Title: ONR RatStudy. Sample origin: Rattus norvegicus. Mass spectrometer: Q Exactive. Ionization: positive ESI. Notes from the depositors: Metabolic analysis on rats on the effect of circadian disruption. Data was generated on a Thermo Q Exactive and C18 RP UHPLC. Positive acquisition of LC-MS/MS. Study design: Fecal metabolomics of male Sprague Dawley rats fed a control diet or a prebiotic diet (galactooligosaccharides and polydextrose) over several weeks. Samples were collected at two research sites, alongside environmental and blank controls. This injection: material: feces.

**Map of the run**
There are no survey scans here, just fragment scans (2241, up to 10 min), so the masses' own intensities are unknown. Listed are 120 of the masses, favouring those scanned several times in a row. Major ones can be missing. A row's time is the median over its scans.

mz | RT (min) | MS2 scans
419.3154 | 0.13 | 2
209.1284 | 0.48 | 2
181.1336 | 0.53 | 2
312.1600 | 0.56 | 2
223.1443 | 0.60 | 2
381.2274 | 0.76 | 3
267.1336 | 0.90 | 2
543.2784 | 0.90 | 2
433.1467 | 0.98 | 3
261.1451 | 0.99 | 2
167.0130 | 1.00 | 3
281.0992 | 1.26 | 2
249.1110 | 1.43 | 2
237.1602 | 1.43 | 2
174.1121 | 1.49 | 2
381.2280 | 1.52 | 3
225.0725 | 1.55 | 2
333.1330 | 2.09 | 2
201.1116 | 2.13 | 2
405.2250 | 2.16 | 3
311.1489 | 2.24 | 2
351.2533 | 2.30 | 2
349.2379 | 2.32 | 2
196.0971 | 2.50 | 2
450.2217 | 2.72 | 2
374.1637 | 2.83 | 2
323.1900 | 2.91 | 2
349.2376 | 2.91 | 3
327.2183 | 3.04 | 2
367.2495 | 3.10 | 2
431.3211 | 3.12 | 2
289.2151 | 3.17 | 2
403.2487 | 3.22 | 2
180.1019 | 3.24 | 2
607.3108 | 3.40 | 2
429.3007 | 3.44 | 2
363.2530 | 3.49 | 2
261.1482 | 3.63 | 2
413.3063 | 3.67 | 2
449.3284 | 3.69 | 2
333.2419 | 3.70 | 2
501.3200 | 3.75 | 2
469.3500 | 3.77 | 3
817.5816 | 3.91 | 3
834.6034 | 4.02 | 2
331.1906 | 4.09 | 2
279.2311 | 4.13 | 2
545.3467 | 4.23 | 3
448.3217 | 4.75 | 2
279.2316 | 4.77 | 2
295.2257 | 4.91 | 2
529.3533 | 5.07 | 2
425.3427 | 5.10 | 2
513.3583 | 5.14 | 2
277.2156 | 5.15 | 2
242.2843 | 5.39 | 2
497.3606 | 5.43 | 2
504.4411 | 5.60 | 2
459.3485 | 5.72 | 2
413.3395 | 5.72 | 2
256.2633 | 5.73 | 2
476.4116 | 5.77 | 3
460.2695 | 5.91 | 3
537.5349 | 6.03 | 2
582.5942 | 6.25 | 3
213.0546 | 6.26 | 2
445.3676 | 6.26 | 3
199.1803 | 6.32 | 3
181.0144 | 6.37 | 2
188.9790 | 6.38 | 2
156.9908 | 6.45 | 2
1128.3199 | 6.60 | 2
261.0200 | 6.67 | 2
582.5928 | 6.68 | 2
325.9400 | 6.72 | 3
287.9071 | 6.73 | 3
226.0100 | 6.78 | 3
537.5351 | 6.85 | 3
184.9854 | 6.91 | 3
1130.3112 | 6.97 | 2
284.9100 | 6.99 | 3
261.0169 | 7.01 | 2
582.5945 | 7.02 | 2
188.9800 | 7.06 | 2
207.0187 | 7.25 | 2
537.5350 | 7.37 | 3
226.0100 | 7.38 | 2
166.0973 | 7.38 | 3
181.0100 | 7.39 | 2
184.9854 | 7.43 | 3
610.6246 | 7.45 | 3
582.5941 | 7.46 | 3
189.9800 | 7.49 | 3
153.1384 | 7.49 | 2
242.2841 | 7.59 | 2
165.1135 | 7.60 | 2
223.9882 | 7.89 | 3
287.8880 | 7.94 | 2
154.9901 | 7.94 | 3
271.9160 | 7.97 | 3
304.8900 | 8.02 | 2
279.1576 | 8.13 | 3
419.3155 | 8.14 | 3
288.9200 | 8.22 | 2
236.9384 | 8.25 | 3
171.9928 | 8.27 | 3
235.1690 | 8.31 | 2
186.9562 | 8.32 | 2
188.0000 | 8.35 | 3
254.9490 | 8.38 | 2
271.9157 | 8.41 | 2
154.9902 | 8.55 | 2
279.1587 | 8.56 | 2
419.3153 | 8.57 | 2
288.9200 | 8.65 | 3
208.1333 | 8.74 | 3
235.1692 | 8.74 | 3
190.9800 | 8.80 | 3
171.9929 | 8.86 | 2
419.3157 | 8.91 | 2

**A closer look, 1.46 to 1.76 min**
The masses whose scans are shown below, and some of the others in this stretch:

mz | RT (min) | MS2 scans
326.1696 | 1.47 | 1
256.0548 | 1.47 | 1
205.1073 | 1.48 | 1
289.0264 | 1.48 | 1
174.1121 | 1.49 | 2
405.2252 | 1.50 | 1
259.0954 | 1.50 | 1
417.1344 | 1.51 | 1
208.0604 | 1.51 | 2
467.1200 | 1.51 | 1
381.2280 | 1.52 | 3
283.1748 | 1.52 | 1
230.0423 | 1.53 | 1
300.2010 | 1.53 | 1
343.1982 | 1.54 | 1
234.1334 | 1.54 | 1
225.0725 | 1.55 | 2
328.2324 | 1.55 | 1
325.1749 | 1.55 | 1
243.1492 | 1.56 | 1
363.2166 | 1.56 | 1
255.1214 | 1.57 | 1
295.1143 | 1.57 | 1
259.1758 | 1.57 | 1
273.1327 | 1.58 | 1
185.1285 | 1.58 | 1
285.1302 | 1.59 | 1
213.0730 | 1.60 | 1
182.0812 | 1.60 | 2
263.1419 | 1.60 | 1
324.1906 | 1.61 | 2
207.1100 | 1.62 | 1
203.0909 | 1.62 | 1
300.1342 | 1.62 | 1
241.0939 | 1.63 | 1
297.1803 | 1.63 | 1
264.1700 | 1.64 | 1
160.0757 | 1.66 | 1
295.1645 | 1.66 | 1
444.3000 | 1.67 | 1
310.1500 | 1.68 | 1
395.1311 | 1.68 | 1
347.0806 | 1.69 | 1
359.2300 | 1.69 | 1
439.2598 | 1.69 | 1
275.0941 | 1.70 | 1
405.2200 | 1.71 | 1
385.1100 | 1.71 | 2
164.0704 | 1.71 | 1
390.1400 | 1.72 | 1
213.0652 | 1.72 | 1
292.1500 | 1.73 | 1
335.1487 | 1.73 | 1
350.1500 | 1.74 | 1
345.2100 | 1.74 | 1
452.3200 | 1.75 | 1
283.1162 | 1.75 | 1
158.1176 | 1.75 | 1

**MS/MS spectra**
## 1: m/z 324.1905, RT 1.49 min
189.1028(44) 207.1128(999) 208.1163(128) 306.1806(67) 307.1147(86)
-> Tentative composition C16H26N3O4+.
Peak assignments:
- 306.1806 C16H24N3O3+ loss of H2O
- 207.1128 C11H15N2O2+
- 189.1028 C11H13N2O+

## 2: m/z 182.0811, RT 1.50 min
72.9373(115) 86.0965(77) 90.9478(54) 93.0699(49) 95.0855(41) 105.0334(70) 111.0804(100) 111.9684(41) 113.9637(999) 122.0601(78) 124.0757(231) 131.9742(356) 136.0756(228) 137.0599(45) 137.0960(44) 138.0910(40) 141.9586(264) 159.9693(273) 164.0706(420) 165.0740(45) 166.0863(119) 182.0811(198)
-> Likely formula C9H11NO3 ([M+H]+, ion C9H12NO3+). Some main peaks are unassigned, so the spectrum may be mixed.

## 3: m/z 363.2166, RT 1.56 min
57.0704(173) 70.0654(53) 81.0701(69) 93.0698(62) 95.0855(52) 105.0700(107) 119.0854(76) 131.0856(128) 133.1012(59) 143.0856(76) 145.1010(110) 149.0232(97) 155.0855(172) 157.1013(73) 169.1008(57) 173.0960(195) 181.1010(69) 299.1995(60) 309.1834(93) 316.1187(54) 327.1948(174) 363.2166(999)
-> Losses from the precursor: 2 H2O to 327.1948, CH2O2 + H2O to 299.1995. Fragments with one fitting formula: 169.1008 C13H13+, 157.1013 C12H13+, 155.0855 C12H11+, 145.1010 C11H13+, 143.0856 C11H11+, 133.1012 C10H13+, 131.0856 C10H11+, 119.0854 C9H11+, 105.0700 C8H9+, 95.0855 C7H11+, 93.0698 C7H9+, 81.0701 C6H9+, 70.0654 C4H8N+, 57.0704 C4H9+.

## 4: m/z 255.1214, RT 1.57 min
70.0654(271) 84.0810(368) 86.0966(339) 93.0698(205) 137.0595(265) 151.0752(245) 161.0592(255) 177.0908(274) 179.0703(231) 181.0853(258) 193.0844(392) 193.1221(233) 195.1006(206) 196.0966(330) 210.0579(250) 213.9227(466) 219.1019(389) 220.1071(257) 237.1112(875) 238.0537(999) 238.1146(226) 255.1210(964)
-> Losses from the precursor: H2O to 237.1112, C2H4O2 to 195.1006, C6H10O5 to 93.0698. Fragments with one fitting formula: 93.0698 C7H9+, 86.0966 C5H12N+, 84.0810 C5H10N+, 70.0654 C4H8N+.

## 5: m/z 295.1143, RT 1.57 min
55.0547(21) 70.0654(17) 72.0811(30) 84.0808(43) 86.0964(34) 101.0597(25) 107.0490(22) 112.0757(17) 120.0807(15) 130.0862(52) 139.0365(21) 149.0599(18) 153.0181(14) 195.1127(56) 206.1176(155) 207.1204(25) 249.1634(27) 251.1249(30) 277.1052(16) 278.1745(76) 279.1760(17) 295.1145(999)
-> Likely formula C11H14N6O4 ([M+H]+, ion C11H15N6O4+). This scan alone may not settle the call.
Peak assignments:
- 295.1145 C11H15N6O4+ precursor
- 277.1052 C11H13N6O3+ loss of H2O
- 251.1249 C10H15N6O2+ loss of CO2
- 153.0181 C7H5O4+
- 130.0862 C6H12NO2+
- 120.0807 C8H10N+
- 112.0757 C6H10NO+
- 107.0490 C7H7O+
- 101.0597 C5H9O2+
- 86.0964 C5H12N+
- 84.0808 C5H10N+
- 72.0811 C4H10N+
- 70.0654 C4H8N+
- 55.0547 C4H7+
Ranked candidates for C11H14N6O4 [M+H]+:
- 0.15 COC(=O)C(NC(=O)Nc1ncnc2nc[nH]c12)C(C)O (in silico)
- 0.85 something else

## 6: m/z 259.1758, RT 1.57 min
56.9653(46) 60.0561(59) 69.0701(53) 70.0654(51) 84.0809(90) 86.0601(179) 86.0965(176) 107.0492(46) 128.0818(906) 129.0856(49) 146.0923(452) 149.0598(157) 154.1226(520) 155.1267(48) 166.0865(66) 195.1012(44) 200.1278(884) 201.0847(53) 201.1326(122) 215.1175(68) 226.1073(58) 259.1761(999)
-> Likely formula C11H22N4O3 ([M+H]+, ion C11H23N4O3+). Class: Carboxylic acids and derivatives.
Peak assignments:
- 259.1761 C11H23N4O3+ precursor
- 200.1278 C10H18NO3+ loss of CH5N3
- 166.0865 C9H12NO2+
- 154.1226 C9H16NO+
- 146.0923 C5H12N3O2+
- 128.0818 C5H10N3O+
- 107.0492 C7H7O+
- 86.0965 C5H12N+
- 86.0601 C4H8NO+
- 84.0809 C5H10N+
- 70.0654 C4H8N+
- 69.0701 C5H9+

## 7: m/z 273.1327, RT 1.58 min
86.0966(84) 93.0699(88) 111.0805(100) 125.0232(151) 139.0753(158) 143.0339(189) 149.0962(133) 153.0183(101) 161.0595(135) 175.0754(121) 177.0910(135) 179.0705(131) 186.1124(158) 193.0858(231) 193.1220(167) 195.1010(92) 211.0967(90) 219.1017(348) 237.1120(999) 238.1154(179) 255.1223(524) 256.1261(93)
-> Ion C13H21O6+; neutral C13H20O6, RDBE 4; structure open.
Peak assignments:
- 255.1223 C13H19O5+ loss of H2O
- 237.1120 C13H17O4+ loss of 2 H2O
- 219.1017 C13H15O3+ loss of 3 H2O
- 211.0967 C11H15O4+ loss of C2H6O2
- 195.1010 C11H15O3+ loss of C2H6O3
- 193.1220 C12H17O2+ loss of CH4O4
- 193.0858 C11H13O3+
- 179.0705 C10H11O3+
- 177.0910 C11H13O2+
- 175.0754 C11H11O2+
- 161.0595 C10H9O2+
- 149.0962 C10H13O+
- 143.0339 C6H7O4+
- 139.0753 C8H11O2+
- 125.0232 C6H5O3+
- 111.0805 C7H11O+
- 93.0699 C7H9+

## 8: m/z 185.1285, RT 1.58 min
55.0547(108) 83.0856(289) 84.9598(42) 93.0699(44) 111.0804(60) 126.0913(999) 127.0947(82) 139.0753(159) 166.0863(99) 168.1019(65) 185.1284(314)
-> The ion is C9H17N2O2+.
Peak assignments:
- 185.1284 C9H17N2O2+ precursor
- 168.1019 C9H14NO2+ loss of NH3
- 139.0753 C8H11O2+ loss of CH6N2
- 126.0913 C7H12NO+ loss of C2H5NO
- 111.0804 C7H11O+ loss of C2H6N2O
- 93.0699 C7H9+ loss of C2H8N2O2
- 83.0856 C6H11+
- 55.0547 C4H7+

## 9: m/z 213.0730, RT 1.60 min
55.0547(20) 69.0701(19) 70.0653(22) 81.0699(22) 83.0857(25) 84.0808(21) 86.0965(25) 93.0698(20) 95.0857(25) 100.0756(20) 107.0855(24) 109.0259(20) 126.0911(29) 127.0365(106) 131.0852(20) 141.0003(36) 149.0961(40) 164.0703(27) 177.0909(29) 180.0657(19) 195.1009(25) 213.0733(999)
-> Fragments with one fitting formula: 83.0857 C6H11+, 81.0699 C6H9+, 70.0653 C4H8N+, 69.0701 C5H9+, 55.0547 C4H7+.

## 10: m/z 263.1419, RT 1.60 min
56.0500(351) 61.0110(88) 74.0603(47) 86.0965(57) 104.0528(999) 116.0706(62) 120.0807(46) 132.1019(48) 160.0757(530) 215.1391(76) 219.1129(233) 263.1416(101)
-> Likely formula C11H22N2O3S ([M+H]+, ion C11H23N2O3S+). Class: Carboxylic acids and derivatives.
Peak assignments:
- 263.1416 C11H23N2O3S+ precursor
- 215.1391 C10H19N2O3+ loss of CH4S
- 132.1019 C6H14NO2+
- 120.0807 C8H10N+
- 116.0706 C5H10NO2+
- 104.0528 C4H10NS+
- 86.0965 C5H12N+
- 74.0603 C3H8NO+
- 61.0110 C2H5S+
- 56.0500 C3H6N+

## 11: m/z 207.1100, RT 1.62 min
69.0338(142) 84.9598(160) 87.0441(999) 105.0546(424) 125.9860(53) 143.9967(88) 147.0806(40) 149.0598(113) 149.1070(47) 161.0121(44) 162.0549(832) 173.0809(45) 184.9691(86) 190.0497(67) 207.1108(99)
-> Likely formula C9H16N2O2 ([M+Na]+, ion C9H16N2NaO2+). This ion alone may not settle the call.
Peak assignments:
- 207.1108 C9H16N2NaO2+ precursor
- 149.1070 C9H13N2+
- 87.0441 C4H7O2+
- 69.0338 C4H5O+

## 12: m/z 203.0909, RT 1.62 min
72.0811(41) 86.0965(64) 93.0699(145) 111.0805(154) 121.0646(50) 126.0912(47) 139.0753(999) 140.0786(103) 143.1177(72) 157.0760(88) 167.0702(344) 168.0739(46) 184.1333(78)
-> The ion is C9H15O5+. This ion alone may not settle the call.
Peak assignments:
- 167.0702 C9H11O3+ loss of 2 H2O
- 139.0753 C8H11O2+ loss of CH2O2 + H2O
- 121.0646 C8H9O+
- 111.0805 C7H11O+ loss of C2H4O4
- 93.0699 C7H9+

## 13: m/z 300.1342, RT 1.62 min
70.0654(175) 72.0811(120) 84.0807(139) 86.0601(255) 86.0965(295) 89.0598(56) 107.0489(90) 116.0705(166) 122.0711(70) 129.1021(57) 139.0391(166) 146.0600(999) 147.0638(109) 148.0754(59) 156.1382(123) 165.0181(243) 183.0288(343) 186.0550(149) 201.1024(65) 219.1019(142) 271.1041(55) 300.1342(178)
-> Likely formula C16H17N3O3 ([M+H]+, ion C16H18N3O3+).
Peak assignments:
- 300.1342 C16H18N3O3+ precursor
- 219.1019 C13H15O3+ loss of C3H3N3
- 201.1024 C12H13N2O+ loss of C4H5NO2
- 186.0550 C11H8NO2+
- 148.0754 C9H10NO+
- 146.0600 C9H8NO+
- 139.0391 C7H7O3+
- 129.1021 C6H13N2O+
- 122.0711 C6H8N3+
- 116.0705 C5H10NO2+
- 107.0489 C7H7O+
- 86.0965 C5H12N+
- 86.0601 C4H8NO+
- 84.0807 C5H10N+
- 72.0811 C4H10N+
- 70.0654 C4H8N+
Ranked candidates for C16H17N3O3 [M+H]+:
- 0.15 O=C1NC(Cc2c[nH]c3cc(O)ccc23)C(=O)N2CCCC12
- 0.06 O=C1NC(Cc2c[nH]c3ccc(O)cc23)C(=O)N2CCCC12 (in silico)
- 0.79 something else

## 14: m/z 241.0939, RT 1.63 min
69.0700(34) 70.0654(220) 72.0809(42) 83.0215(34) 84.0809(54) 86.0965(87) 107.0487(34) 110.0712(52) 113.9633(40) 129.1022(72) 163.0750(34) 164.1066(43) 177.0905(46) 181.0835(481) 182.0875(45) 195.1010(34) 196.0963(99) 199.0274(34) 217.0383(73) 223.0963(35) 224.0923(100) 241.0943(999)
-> Tentative composition C12H14N2NaO2+. This ion alone may not settle the call.

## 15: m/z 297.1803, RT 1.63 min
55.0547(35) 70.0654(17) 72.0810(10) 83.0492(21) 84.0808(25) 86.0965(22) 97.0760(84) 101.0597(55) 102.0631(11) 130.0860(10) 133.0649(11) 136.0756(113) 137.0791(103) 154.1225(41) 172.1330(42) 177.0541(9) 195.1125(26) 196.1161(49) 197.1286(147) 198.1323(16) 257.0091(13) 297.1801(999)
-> Tentative composition C15H25N2O4+.
Peak assignments:
- 297.1801 C15H25N2O4+ precursor
- 197.1286 C10H17N2O2+
- 195.1125 C10H15N2O2+
- 172.1330 C9H18NO2+
- 154.1225 C9H16NO+
- 136.0756 C8H10NO+
- 133.0649 C9H9O+
- 130.0860 C6H12NO2+
- 101.0597 C5H9O2+
- 97.0760 C5H9N2+
- 86.0965 C5H12N+
- 84.0808 C5H10N+
- 83.0492 C5H7O+
- 72.0810 C4H10N+
- 70.0654 C4H8N+
- 55.0547 C4H7+

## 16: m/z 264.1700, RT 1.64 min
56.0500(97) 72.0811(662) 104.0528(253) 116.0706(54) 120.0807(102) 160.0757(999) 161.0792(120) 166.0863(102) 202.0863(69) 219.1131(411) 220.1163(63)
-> Likely formula C14H18N2O2 ([M+NH4]+, ion C14H22N3O2+).
Peak assignments:
- 219.1131 C12H15N2O2+ loss of C2H7N
- 166.0863 C9H12NO2+ loss of C5H10N2
- 160.0757 C10H10NO+
- 120.0807 C8H10N+
- 116.0706 C5H10NO2+
- 72.0811 C4H10N+
- 56.0500 C3H6N+
Ranked candidates for C14H18N2O2 [M+NH4]+:
- 0.06 4-AcO-DMT, CC(=O)Oc1cccc2[nH]cc(CCN(C)C)c12
- 0.04 N-[2-(5-hydroxy-1H-indol-3-yl)ethyl]-2-methylpropanamide, CC(C)C(=O)NCCc1c[nH]c2ccc(O)cc12
- 0.90 something else

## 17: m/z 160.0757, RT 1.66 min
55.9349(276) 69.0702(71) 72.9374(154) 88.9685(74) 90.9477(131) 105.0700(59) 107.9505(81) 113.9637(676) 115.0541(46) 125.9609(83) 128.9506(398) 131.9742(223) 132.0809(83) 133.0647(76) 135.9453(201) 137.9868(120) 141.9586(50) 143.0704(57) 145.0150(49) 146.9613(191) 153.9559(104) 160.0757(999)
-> Tentative composition C10H10NO+. Some main peaks are unassigned, so the spectrum may be mixed.

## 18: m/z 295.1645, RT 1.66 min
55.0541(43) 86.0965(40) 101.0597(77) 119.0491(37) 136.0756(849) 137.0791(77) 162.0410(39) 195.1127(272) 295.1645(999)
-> Likely formula C15H22N2O4 ([M+H]+, ion C15H23N2O4+).
Peak assignments:
- 295.1645 C15H23N2O4+ precursor
- 195.1127 C10H15N2O2+
- 136.0756 C8H10NO+
- 119.0491 C8H7O+
- 101.0597 C5H9O2+
- 86.0965 C5H12N+
- 55.0541 C4H7+
Ranked candidates for C15H22N2O4 [M+H]+:
- 0.15 H-Tyr-Ile-OH, CCC(C)C(NC(=O)C(N)Cc1ccc(O)cc1)C(=O)O
- 0.09 H-Tyr-Leu-OH, CC(C)CC(NC(=O)C(N)Cc1ccc(O)cc1)C(=O)O
- 0.76 something else

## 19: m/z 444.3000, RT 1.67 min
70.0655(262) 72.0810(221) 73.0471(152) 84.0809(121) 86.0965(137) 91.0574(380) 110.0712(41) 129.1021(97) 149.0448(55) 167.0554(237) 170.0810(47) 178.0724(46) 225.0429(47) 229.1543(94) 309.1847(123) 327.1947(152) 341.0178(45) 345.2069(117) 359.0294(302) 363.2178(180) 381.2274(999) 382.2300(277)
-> Fragments with one fitting formula: 86.0965 C5H12N+, 84.0809 C5H10N+, 72.0810 C4H10N+, 70.0655 C4H8N+.

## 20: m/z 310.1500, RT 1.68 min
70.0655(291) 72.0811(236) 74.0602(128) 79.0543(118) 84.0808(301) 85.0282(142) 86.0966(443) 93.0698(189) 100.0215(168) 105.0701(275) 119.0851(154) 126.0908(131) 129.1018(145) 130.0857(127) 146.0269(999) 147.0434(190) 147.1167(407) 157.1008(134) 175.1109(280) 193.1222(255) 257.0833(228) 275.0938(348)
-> Losses from the precursor: C6H12O6 to 130.0857. Fragments with one fitting formula: 105.0701 C8H9+, 93.0698 C7H9+, 86.0966 C5H12N+, 85.0282 C4H5O2+, 84.0808 C5H10N+, 79.0543 C6H7+, 74.0602 C3H8NO+, 72.0811 C4H10N+, 70.0655 C4H8N+.

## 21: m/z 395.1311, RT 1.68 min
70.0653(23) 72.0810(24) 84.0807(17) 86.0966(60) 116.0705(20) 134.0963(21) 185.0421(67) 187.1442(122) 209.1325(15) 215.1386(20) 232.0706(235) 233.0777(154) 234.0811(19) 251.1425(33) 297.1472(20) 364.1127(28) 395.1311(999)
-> Losses from the precursor: C6H10O5 to 233.0777. Fragments with one fitting formula: 134.0963 C9H12N+, 116.0705 C5H10NO2+, 86.0966 C5H12N+, 84.0807 C5H10N+, 72.0810 C4H10N+, 70.0653 C4H8N+.

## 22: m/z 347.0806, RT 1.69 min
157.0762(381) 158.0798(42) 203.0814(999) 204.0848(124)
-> Ranked ion formulas (unconfirmed): C15H15N4O4S+ 0.39. Fragments with one fitting formula: 157.0762 C10H9N2+.

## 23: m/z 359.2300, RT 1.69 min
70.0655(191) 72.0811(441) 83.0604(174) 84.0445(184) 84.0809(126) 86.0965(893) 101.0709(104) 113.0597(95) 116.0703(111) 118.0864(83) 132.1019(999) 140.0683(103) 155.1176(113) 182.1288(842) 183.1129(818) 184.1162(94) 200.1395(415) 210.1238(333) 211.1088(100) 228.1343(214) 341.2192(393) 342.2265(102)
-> Likely formula C16H30N4O5 ([M+H]+, ion C16H31N4O5+).
Peak assignments:
- 342.2265 C16H30N4O4+•
- 341.2192 C16H29N4O4+ loss of H2O
- 228.1343 C10H18N3O3+
- 211.1088 C10H15N2O3+
- 210.1238 C10H16N3O2+
- 200.1395 C9H18N3O2+
- 183.1129 C9H15N2O2+
- 182.1288 C9H16N3O+
- 155.1176 C8H15N2O+
- 140.0683 C5H8N4O+•
- 132.1019 C6H14NO2+
- 118.0864 C5H12NO2+
- 116.0703 C5H10NO2+
- 113.0597 C6H9O2+
- 101.0709 C4H9N2O+
- 86.0965 C5H12N+
- 84.0809 C5H10N+
- 84.0445 C4H6NO+
- 83.0604 C4H7N2+
- 72.0811 C4H10N+
- 70.0655 C4H8N+
Ranked candidates for C16H30N4O5 [M+H]+:
- 0.16 Gln-Val-Leu, CC(C)CC(NC(=O)C(NC(=O)C(N)CCC(N)=O)C(C)C)C(=O)O
- 0.84 something else

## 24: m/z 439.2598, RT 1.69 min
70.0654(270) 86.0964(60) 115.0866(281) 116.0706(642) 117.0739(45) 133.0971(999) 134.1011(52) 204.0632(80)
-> Fragments with one fitting formula: 133.0971 C5H13N2O2+, 116.0706 C5H10NO2+, 115.0866 C5H11N2O+, 86.0964 C5H12N+, 70.0654 C4H8N+.

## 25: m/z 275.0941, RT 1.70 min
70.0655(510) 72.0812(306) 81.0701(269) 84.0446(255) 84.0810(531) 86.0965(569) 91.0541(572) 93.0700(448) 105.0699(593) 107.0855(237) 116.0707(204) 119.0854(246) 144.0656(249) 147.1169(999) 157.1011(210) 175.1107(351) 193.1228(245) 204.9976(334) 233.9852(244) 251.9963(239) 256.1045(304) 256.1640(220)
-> Ranked ion formulas (unconfirmed): C15H16ClN2O+ 0.57. If right, neutral C15H15ClN2O, [M+H]+. If C15H16ClN2O+: fragments: 175.1107 C12H15O+, 157.1011 C12H13+, 147.1169 C11H15+, 119.0854 C9H11+, 107.0855 C8H11+, 105.0699 C8H9+, 93.0700 C7H9+, 91.0541 C7H7+, 86.0965 C5H12N+, 84.0810 C5H10N+, 84.0446 C4H6NO+, 81.0701 C6H9+, 72.0812 C4H10N+, 70.0655 C4H8N+.

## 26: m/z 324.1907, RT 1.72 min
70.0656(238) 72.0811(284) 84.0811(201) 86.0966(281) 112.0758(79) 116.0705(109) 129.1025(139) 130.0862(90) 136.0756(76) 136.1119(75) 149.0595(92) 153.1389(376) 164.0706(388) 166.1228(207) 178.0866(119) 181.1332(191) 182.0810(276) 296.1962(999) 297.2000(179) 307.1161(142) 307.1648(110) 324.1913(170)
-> Ion C16H26N3O4+; neutral C16H25N3O4, RDBE 6; structure open.
Peak assignments:
- 324.1913 C16H26N3O4+ precursor
- 307.1648 C16H23N2O4+ loss of NH3
- 296.1962 C15H26N3O3+ loss of CO
- 182.0810 C9H12NO3+
- 181.1332 C10H17N2O+
- 178.0866 C10H12NO2+
- 166.1228 C10H16NO+
- 164.0706 C9H10NO2+
- 153.1389 C9H17N2+
- 149.0595 C9H9O2+
- 136.1119 C9H14N+
- 136.0756 C8H10NO+
- 130.0862 C6H12NO2+
- 129.1025 C6H13N2O+
- 116.0705 C5H10NO2+
- 112.0758 C6H10NO+
- 86.0966 C5H12N+
- 84.0811 C5H10N+
- 72.0811 C4H10N+
- 70.0656 C4H8N+

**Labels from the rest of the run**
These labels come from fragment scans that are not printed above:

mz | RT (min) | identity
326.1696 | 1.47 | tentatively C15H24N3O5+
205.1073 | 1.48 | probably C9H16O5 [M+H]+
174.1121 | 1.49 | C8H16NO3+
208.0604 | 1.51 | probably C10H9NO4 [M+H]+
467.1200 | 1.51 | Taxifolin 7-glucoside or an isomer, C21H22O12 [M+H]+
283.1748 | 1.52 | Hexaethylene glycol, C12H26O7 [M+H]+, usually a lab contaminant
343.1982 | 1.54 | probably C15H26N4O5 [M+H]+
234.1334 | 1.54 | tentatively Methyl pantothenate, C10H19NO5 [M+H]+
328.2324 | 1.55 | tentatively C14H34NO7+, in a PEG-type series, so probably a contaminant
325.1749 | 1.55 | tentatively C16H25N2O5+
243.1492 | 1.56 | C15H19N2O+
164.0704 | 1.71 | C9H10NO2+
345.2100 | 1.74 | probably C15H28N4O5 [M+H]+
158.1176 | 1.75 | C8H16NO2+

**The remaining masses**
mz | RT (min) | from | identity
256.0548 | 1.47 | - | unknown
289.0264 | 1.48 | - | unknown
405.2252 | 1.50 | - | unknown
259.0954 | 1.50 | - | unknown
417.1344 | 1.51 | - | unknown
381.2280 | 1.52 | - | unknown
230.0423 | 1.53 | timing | probably [M+Na]+ of the molecule that gives 208.0604 (C10H9NO4)
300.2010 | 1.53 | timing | probably [M+NH4]+ of the molecule that gives 283.1748 (Hexaethylene glycol), usually a lab contaminant
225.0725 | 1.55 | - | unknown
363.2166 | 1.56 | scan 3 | unknown
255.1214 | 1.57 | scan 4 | unknown
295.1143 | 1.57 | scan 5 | probably C11H14N6O4 [M+H]+
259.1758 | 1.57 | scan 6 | probably C11H22N4O3 [M+H]+
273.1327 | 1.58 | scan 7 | C13H21O6+
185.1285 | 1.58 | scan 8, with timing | probably [M+H]+ of the molecule that gives 207.1100 (C9H16N2O2)
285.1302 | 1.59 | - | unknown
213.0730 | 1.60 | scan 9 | unknown
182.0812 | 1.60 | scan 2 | probably C9H11NO3 [M+H]+ (the spectrum may be mixed)
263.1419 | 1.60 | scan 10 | probably C11H22N2O3S [M+H]+
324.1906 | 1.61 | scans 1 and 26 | tentatively C16H26N3O4+
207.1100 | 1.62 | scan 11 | probably C9H16N2O2 [M+Na]+
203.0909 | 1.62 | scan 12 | probably C9H15O5+
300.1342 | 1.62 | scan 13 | probably C16H17N3O3 [M+H]+
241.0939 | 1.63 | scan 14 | tentatively C12H14N2NaO2+
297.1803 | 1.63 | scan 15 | tentatively C15H25N2O4+
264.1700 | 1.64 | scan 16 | probably C14H18N2O2 [M+NH4]+
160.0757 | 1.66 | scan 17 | tentatively C10H10NO+ (the spectrum may be mixed)
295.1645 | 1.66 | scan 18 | probably C15H22N2O4 [M+H]+
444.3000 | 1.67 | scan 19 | unknown
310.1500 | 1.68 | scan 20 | unknown
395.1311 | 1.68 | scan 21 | unknown
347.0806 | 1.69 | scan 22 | unknown
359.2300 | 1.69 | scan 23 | probably C16H30N4O5 [M+H]+
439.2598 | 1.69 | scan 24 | unknown
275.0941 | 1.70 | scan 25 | unknown
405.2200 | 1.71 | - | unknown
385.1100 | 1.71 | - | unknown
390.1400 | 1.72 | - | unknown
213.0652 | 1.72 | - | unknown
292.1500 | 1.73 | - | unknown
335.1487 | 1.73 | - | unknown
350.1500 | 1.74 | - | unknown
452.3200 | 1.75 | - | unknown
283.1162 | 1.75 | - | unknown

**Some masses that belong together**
- At 1.51 min, 2 masses probably come from one molecule, C10H9NO4: 208.0604 [M+H]+ and 230.0423 [M+Na]+.
- At 1.52 min, 2 masses probably come from one molecule, Hexaethylene glycol (C12H26O7), usually a lab contaminant: 283.1748 [M+H]+ and 300.2010 [M+NH4]+.
- At 1.62 min, 2 masses probably come from one molecule, C9H16N2O2: 207.1100 [M+Na]+ and 185.1285 [M+H]+.